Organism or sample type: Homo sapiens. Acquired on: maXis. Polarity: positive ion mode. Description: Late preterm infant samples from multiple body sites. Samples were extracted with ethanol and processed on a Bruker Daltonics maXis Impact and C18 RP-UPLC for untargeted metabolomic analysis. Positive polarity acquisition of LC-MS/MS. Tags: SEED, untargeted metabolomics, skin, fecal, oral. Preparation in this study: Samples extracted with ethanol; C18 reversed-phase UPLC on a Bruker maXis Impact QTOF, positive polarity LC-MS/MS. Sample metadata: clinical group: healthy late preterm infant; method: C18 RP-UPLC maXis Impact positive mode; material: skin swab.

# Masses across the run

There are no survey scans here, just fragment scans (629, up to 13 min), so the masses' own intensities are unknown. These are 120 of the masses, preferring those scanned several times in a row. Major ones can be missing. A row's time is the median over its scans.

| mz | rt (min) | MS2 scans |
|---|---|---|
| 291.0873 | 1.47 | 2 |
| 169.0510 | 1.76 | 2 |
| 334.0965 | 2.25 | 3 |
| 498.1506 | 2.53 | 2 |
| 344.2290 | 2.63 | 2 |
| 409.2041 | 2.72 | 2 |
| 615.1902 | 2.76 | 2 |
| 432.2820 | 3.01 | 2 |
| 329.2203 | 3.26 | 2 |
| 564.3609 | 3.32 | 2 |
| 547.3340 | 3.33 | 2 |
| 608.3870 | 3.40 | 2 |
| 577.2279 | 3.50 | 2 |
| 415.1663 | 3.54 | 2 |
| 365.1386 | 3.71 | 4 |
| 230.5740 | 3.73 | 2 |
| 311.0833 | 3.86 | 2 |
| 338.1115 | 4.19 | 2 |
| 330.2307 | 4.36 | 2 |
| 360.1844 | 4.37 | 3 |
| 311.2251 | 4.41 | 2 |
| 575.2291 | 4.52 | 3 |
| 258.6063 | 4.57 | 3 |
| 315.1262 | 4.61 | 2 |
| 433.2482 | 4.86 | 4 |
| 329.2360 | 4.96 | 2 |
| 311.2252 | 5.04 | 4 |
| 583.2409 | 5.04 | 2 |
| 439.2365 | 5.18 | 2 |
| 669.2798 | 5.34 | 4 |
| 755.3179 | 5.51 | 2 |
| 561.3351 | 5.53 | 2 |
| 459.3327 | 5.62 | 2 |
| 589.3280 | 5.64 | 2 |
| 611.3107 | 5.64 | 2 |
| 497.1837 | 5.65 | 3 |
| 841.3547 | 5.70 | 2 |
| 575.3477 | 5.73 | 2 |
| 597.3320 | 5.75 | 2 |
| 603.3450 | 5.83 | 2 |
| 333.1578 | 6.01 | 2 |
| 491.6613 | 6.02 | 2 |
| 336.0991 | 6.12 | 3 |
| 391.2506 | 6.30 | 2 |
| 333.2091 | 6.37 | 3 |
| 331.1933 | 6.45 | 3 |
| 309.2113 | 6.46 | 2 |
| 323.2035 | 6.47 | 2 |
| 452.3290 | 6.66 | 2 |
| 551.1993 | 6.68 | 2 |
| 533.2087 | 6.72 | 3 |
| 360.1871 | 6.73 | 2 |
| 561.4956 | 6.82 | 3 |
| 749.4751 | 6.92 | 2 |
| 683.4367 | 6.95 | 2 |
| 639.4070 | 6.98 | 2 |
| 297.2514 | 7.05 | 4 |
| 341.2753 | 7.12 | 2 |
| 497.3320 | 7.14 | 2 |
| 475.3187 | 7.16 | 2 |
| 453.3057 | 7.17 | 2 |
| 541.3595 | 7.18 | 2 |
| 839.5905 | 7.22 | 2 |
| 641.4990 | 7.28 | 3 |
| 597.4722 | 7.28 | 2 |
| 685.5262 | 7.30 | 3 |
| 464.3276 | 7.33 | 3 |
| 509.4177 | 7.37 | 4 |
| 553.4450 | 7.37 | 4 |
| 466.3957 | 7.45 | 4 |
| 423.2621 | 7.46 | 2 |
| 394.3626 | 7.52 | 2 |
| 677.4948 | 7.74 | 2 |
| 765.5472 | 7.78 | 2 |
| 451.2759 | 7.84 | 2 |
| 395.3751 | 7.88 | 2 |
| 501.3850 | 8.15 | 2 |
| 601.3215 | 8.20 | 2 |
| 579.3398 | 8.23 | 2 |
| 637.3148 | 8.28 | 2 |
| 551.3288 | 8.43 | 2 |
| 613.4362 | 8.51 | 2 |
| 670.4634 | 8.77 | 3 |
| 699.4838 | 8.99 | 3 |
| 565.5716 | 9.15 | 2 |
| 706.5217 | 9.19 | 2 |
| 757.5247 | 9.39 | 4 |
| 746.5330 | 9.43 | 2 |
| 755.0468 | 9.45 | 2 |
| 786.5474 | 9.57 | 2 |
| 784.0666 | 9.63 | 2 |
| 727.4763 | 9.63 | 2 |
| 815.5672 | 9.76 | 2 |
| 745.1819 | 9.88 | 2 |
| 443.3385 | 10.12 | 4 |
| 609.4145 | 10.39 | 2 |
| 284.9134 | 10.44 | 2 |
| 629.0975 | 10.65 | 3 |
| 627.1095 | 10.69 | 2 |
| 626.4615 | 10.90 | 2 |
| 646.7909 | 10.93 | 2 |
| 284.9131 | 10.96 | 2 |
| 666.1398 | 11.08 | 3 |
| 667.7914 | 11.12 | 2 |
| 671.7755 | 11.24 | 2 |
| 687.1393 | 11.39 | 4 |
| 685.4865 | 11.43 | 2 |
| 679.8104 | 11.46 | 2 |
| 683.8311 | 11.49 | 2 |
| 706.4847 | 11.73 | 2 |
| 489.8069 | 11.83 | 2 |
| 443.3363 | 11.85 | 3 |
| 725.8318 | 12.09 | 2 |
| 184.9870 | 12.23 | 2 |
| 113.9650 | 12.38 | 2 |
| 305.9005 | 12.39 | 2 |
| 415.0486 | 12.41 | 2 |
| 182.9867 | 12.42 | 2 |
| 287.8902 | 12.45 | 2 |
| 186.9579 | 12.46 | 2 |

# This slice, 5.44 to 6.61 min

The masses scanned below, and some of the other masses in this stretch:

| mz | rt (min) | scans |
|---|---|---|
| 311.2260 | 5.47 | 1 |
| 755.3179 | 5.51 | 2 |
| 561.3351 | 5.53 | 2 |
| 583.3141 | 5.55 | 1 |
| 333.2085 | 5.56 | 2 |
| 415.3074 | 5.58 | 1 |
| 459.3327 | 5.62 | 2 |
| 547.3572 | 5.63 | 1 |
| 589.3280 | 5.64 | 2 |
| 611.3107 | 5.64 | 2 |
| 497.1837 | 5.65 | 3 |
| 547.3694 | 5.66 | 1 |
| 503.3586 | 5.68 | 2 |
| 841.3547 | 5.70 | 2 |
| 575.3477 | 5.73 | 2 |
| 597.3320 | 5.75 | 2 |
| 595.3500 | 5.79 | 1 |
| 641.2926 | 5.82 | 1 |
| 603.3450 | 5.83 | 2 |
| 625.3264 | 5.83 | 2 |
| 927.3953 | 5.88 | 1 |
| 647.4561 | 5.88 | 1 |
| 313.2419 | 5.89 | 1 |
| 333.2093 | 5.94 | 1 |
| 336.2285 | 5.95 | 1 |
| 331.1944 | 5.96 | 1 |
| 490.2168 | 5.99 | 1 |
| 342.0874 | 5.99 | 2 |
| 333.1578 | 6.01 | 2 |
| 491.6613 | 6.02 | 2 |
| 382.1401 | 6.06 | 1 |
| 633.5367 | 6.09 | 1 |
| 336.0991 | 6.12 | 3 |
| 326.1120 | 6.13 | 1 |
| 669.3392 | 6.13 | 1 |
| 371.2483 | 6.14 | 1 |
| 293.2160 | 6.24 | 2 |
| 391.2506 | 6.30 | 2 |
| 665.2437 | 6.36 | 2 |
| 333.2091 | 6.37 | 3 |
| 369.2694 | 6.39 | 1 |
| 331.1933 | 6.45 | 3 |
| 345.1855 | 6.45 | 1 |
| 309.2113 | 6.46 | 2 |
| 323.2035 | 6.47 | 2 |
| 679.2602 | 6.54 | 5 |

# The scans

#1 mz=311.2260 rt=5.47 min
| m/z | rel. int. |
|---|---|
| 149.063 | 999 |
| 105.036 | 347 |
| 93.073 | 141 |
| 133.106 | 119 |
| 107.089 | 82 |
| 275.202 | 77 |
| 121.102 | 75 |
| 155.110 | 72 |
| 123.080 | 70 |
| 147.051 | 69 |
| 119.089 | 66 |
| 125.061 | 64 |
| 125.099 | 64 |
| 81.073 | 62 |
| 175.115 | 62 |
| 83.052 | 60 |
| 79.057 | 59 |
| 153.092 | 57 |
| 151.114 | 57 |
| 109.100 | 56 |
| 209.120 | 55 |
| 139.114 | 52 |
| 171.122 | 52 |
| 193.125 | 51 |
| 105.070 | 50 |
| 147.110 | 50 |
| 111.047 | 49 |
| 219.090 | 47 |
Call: Composition C18H31O4+; not identified further. This scan alone may not settle the call. Some main peaks are unassigned, so the spectrum may be mixed.

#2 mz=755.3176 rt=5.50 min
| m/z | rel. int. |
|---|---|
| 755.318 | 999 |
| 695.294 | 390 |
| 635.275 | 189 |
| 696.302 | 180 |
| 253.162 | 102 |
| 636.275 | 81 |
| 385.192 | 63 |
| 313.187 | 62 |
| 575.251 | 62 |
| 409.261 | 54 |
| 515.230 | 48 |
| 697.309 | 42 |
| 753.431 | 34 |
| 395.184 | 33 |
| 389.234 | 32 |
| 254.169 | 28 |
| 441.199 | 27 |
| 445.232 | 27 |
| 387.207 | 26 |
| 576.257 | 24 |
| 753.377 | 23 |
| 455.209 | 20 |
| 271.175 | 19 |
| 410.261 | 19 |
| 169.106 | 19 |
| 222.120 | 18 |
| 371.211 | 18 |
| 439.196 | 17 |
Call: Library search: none. Tentative formulas, best first: C36H51O17+, score 0.12. Precursor loses C2H4O2 to 695.294, C6H12O6 to 575.251.

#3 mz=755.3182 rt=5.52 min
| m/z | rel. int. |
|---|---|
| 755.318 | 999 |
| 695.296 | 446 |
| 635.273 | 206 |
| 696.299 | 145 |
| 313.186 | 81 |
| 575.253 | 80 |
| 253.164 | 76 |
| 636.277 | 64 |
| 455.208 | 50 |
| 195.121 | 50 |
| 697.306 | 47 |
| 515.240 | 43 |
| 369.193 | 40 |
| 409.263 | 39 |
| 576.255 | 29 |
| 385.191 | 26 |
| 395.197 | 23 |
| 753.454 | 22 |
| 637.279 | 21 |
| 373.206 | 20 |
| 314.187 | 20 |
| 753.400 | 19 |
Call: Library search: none. Tentative formulas, best first: C36H51O17+, score 0.10. Precursor loses C2H4O2 to 695.296, C6H12O6 to 575.253.

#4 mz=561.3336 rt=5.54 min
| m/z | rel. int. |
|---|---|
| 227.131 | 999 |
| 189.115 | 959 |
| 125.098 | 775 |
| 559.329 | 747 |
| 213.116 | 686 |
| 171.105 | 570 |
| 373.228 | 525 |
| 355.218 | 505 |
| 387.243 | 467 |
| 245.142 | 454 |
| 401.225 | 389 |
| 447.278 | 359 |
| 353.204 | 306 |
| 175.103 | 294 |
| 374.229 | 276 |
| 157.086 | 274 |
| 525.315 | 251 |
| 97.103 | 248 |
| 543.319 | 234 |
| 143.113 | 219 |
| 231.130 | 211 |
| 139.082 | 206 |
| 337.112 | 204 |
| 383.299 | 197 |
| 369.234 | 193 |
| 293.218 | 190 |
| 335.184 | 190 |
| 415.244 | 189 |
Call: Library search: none. Formula: undetermined. Precursor loses H2O to 543.319, 2 H2O to 525.315. Low-mass fragments fit 125.098 C8H13O+, 97.103 C7H13+.

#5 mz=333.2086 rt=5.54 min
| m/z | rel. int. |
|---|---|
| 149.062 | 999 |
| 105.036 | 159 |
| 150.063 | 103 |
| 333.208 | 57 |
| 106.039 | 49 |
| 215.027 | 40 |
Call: Best ion formula, uncertain: C20H29O4+. This scan alone may not settle the call. Some main peaks are unassigned, so the spectrum may be mixed.

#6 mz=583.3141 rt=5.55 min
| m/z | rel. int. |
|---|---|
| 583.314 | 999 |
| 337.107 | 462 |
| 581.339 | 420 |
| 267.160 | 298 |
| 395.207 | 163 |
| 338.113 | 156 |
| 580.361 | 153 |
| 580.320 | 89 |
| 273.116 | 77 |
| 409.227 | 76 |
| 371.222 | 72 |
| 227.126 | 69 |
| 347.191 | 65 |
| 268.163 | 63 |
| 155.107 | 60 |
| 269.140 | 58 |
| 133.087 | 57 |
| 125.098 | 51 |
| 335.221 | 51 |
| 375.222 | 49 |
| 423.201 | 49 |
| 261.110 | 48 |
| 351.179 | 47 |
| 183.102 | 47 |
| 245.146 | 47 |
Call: Ion C28H48NaO11+, likely [M+Na]+ of C28H48O11; structure open. This scan alone may not settle the call. Confidence 0.71.

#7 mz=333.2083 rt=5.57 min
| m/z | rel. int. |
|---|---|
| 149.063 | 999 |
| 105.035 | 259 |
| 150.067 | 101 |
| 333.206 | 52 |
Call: Best ion formula, uncertain: C20H29O4+. This scan alone may not settle the call. Some main peaks are unassigned, so the spectrum may be mixed.

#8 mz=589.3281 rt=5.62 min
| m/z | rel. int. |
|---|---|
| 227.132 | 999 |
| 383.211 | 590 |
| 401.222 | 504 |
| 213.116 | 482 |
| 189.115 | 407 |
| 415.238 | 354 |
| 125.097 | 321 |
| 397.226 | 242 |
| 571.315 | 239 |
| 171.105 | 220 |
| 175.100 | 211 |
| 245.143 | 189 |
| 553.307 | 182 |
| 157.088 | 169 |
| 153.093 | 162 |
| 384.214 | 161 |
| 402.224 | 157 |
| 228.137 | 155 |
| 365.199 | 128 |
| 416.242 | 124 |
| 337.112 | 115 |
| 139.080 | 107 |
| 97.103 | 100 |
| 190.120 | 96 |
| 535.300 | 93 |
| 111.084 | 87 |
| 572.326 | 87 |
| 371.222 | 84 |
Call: Best ion formula, uncertain: C29H49O12+. This ion alone may not settle the call.

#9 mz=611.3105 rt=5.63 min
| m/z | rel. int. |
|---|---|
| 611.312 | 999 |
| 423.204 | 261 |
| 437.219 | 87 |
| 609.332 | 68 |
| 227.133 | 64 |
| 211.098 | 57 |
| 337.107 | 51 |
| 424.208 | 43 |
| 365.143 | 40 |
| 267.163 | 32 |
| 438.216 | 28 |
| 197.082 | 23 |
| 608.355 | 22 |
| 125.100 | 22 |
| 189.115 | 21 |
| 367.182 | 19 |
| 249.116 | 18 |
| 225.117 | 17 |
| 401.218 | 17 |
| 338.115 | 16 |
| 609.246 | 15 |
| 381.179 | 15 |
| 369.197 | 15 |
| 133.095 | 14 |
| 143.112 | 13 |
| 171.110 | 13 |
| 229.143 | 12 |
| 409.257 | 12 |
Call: Best ion formula, uncertain: C29H48NaO12+.

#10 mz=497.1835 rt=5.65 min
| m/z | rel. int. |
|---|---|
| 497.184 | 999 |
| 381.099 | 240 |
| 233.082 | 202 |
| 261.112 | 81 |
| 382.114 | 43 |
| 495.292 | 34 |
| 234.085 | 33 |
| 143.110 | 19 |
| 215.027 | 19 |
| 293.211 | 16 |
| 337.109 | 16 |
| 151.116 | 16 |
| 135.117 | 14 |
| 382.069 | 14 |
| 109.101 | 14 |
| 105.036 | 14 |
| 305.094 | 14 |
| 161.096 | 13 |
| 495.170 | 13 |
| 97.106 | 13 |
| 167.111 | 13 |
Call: Best ion formula, uncertain: C25H30NaO9+. This scan alone may not settle the call. Confidence 0.72.

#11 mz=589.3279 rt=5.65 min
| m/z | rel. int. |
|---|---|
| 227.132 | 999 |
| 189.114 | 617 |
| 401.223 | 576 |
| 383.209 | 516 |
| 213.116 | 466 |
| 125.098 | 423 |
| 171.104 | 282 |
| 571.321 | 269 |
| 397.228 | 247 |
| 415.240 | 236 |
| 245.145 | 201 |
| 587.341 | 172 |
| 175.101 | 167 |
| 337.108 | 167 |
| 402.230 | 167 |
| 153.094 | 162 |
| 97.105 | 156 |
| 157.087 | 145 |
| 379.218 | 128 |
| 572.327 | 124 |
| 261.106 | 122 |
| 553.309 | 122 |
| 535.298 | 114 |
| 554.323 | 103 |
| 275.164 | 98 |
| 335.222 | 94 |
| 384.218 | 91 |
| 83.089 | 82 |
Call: Best ion formula, uncertain: C29H49O12+. This ion alone may not settle the call.

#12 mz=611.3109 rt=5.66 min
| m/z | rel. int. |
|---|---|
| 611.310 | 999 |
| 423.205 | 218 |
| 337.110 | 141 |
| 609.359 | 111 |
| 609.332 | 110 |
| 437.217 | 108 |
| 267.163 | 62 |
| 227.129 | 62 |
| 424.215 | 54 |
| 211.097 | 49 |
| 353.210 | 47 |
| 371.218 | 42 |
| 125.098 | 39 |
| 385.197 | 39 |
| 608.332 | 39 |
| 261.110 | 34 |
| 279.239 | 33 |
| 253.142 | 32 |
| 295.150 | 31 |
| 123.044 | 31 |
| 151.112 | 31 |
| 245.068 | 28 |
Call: Best ion formula, uncertain: C29H48NaO12+.

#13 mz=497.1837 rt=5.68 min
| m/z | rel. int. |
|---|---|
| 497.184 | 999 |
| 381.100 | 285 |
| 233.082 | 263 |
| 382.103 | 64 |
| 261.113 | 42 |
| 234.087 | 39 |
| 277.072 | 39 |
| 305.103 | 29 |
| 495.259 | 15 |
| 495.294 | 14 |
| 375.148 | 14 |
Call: Best ion formula, uncertain: C25H30NaO9+. This scan alone may not settle the call.

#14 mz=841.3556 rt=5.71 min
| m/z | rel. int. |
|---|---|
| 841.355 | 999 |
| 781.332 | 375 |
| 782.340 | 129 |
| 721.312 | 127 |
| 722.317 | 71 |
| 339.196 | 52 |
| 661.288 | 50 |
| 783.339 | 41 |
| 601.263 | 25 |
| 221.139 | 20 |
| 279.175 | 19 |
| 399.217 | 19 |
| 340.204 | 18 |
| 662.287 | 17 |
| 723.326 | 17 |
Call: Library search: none. Formula: undetermined. Precursor loses C2H4O2 to 781.332, C6H12O6 to 661.288.

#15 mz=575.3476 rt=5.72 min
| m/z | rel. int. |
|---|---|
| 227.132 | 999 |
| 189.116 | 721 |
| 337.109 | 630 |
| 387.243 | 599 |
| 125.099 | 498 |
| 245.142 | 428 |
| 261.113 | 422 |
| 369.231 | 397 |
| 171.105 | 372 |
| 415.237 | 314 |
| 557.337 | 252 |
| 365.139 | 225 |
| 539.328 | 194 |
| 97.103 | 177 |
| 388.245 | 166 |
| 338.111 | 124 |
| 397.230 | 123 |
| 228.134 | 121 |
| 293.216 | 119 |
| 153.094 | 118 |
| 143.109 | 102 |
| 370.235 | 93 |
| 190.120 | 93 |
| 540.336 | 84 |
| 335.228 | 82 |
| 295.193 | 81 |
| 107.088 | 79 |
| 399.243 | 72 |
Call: Best ion formula, uncertain: C29H51O11+. This scan alone may not settle the call. Some main peaks are unassigned, so the spectrum may be mixed.

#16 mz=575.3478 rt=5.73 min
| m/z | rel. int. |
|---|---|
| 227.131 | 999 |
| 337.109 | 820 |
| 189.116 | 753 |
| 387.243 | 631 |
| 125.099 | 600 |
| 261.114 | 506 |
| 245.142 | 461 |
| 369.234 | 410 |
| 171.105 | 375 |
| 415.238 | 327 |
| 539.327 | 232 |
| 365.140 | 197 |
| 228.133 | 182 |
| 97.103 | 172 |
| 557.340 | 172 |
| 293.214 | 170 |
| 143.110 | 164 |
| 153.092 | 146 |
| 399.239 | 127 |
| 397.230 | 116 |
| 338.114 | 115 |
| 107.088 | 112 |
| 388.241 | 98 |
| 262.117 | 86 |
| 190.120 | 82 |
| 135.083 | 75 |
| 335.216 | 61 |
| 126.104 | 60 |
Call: Best ion formula, uncertain: C29H51O11+. This scan alone may not settle the call. Some main peaks are unassigned, so the spectrum may be mixed.

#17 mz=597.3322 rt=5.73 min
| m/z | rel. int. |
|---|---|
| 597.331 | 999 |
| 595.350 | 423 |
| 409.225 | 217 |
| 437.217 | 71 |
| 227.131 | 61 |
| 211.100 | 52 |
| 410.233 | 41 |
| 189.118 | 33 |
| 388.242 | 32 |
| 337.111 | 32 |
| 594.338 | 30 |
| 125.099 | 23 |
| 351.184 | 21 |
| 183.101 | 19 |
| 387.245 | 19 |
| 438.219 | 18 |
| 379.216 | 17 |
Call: Best ion formula, uncertain: C29H50NaO11+. This scan alone may not settle the call.

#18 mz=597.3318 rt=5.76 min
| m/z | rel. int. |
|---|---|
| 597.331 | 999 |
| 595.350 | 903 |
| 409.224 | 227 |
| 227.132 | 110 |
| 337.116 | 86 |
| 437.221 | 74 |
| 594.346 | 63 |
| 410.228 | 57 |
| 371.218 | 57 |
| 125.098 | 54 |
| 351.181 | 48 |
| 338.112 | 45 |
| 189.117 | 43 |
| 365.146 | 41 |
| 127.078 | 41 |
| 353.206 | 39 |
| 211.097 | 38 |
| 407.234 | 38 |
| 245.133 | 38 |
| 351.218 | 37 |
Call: Best ion formula, uncertain: C29H50NaO11+. This scan alone may not settle the call.

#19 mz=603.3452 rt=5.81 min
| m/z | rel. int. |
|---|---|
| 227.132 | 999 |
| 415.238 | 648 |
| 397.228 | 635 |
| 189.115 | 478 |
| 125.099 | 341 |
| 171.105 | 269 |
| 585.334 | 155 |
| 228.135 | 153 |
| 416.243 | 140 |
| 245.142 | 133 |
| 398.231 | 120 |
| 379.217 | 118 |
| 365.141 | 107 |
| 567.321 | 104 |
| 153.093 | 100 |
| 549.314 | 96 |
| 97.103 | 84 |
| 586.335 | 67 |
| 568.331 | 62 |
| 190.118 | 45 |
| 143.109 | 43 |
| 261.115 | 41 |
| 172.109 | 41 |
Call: Fragments: 585.334 C30H49O11+, 415.238 C21H35O8+. Best ion formula, uncertain: C30H51O12+. Some main peaks are unassigned, so the spectrum may be mixed.

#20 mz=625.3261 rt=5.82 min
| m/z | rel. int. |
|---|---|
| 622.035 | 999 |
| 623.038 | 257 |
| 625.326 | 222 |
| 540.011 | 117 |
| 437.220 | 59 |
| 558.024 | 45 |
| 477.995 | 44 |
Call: Best ion formula, uncertain: C30H50NaO12+. This scan alone may not settle the call. Some main peaks are unassigned, so the spectrum may be mixed.

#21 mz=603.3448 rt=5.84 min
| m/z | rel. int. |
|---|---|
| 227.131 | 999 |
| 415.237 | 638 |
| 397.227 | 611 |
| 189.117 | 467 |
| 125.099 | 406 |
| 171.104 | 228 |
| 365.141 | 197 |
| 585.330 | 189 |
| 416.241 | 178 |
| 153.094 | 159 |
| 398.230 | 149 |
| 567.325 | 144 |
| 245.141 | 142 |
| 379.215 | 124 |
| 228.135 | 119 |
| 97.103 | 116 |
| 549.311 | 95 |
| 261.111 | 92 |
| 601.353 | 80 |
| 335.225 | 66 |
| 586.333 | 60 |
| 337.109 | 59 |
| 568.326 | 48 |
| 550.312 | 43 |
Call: Best ion formula, uncertain: C30H51O12+.

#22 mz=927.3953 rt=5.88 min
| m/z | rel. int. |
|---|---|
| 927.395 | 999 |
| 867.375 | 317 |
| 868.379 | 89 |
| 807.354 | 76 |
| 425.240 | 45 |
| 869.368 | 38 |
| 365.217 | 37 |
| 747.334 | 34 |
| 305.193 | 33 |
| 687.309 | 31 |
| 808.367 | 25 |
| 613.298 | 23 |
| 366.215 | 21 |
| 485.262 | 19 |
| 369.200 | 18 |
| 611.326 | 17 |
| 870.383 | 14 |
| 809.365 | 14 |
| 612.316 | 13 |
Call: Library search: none. Formula: undetermined. Precursor loses C2H4O2 to 867.375, C6H12O6 to 747.334.

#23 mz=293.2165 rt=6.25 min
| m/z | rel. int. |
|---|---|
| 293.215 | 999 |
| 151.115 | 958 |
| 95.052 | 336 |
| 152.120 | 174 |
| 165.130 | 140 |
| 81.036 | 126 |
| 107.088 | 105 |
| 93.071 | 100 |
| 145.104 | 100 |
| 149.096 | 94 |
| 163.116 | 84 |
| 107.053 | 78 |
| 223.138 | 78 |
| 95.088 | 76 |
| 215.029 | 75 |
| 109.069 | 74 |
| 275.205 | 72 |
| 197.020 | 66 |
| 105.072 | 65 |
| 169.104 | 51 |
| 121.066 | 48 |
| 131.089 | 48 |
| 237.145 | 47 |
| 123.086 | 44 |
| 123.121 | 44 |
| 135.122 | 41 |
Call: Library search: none. Formula: undetermined. Low-mass fragments fit 107.088 C8H11+, 93.071 C7H9+.

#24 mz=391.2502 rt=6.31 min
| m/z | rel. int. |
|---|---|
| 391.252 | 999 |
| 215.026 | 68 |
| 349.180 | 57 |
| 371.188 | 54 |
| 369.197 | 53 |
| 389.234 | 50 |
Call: Best ion formula, uncertain: C23H35O5+. This scan alone may not settle the call.

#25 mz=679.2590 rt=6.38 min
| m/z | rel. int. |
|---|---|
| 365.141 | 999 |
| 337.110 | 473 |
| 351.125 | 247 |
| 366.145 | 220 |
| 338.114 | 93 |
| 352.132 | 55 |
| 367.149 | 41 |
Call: Best ion formula, uncertain: C38H40NaO10+. This ion alone may not settle the call. Confidence 0.72.

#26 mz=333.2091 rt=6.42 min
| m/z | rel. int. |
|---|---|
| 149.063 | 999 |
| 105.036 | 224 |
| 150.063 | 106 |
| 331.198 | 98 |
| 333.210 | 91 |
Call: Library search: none. Tentative formulas, best first: C17H33O4S+, score 0.33.

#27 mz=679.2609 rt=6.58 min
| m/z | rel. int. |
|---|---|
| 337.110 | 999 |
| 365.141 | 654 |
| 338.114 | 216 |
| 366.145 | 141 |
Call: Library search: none. Tentative formulas, best first: C33H43O15+, score 0.41.

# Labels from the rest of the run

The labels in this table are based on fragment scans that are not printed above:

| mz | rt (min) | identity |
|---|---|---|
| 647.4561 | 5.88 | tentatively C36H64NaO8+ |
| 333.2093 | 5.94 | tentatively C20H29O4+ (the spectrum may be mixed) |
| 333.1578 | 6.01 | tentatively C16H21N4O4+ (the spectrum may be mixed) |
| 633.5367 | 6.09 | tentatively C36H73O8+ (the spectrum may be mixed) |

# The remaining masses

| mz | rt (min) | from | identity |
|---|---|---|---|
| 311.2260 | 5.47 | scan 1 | probably C18H31O4+ (the spectrum may be mixed) |
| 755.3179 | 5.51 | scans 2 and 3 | no label |
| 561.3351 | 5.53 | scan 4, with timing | probably [M+H]+ of the molecule that gives 583.3141 (C28H48O11) |
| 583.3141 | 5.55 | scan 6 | probably C28H48O11 [M+Na]+ |
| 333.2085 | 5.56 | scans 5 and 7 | tentatively C20H29O4+ (the spectrum may be mixed) |
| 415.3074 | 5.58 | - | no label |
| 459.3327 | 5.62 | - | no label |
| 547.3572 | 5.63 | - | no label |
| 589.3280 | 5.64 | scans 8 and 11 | tentatively C29H49O12+ |
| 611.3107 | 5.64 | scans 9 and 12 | tentatively C29H48NaO12+ |
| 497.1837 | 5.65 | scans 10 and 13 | tentatively C25H30NaO9+ |
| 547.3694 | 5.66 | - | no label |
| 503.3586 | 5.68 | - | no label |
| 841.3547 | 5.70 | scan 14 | no label |
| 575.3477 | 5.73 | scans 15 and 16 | tentatively C29H51O11+ (the spectrum may be mixed) |
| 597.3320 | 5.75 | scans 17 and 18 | tentatively C29H50NaO11+ |
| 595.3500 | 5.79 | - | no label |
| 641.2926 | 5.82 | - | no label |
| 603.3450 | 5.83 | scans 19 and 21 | tentatively C30H51O12+ (the spectrum may be mixed) |
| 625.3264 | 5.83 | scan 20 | tentatively C30H50NaO12+ (the spectrum may be mixed) |
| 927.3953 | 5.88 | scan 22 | no label |
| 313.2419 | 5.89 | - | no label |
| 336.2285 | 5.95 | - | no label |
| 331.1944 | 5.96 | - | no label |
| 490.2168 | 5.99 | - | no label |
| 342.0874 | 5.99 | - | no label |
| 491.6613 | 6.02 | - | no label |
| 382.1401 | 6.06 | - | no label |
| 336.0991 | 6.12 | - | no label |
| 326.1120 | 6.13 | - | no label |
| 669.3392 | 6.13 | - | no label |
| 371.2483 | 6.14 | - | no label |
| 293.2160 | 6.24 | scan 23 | no label |
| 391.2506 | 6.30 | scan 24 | tentatively C23H35O5+ |
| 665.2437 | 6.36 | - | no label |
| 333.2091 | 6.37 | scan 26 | no label |
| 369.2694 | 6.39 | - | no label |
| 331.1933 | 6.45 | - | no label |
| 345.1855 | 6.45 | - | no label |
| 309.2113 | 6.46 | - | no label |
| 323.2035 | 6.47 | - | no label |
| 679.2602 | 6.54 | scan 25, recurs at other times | tentatively C38H40NaO10+ (perhaps background, or a peak's tail) |

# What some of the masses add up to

- At 5.55 min, 2 masses probably come from one molecule, C28H48O11: 583.3141 [M+Na]+ and 561.3351 [M+H]+.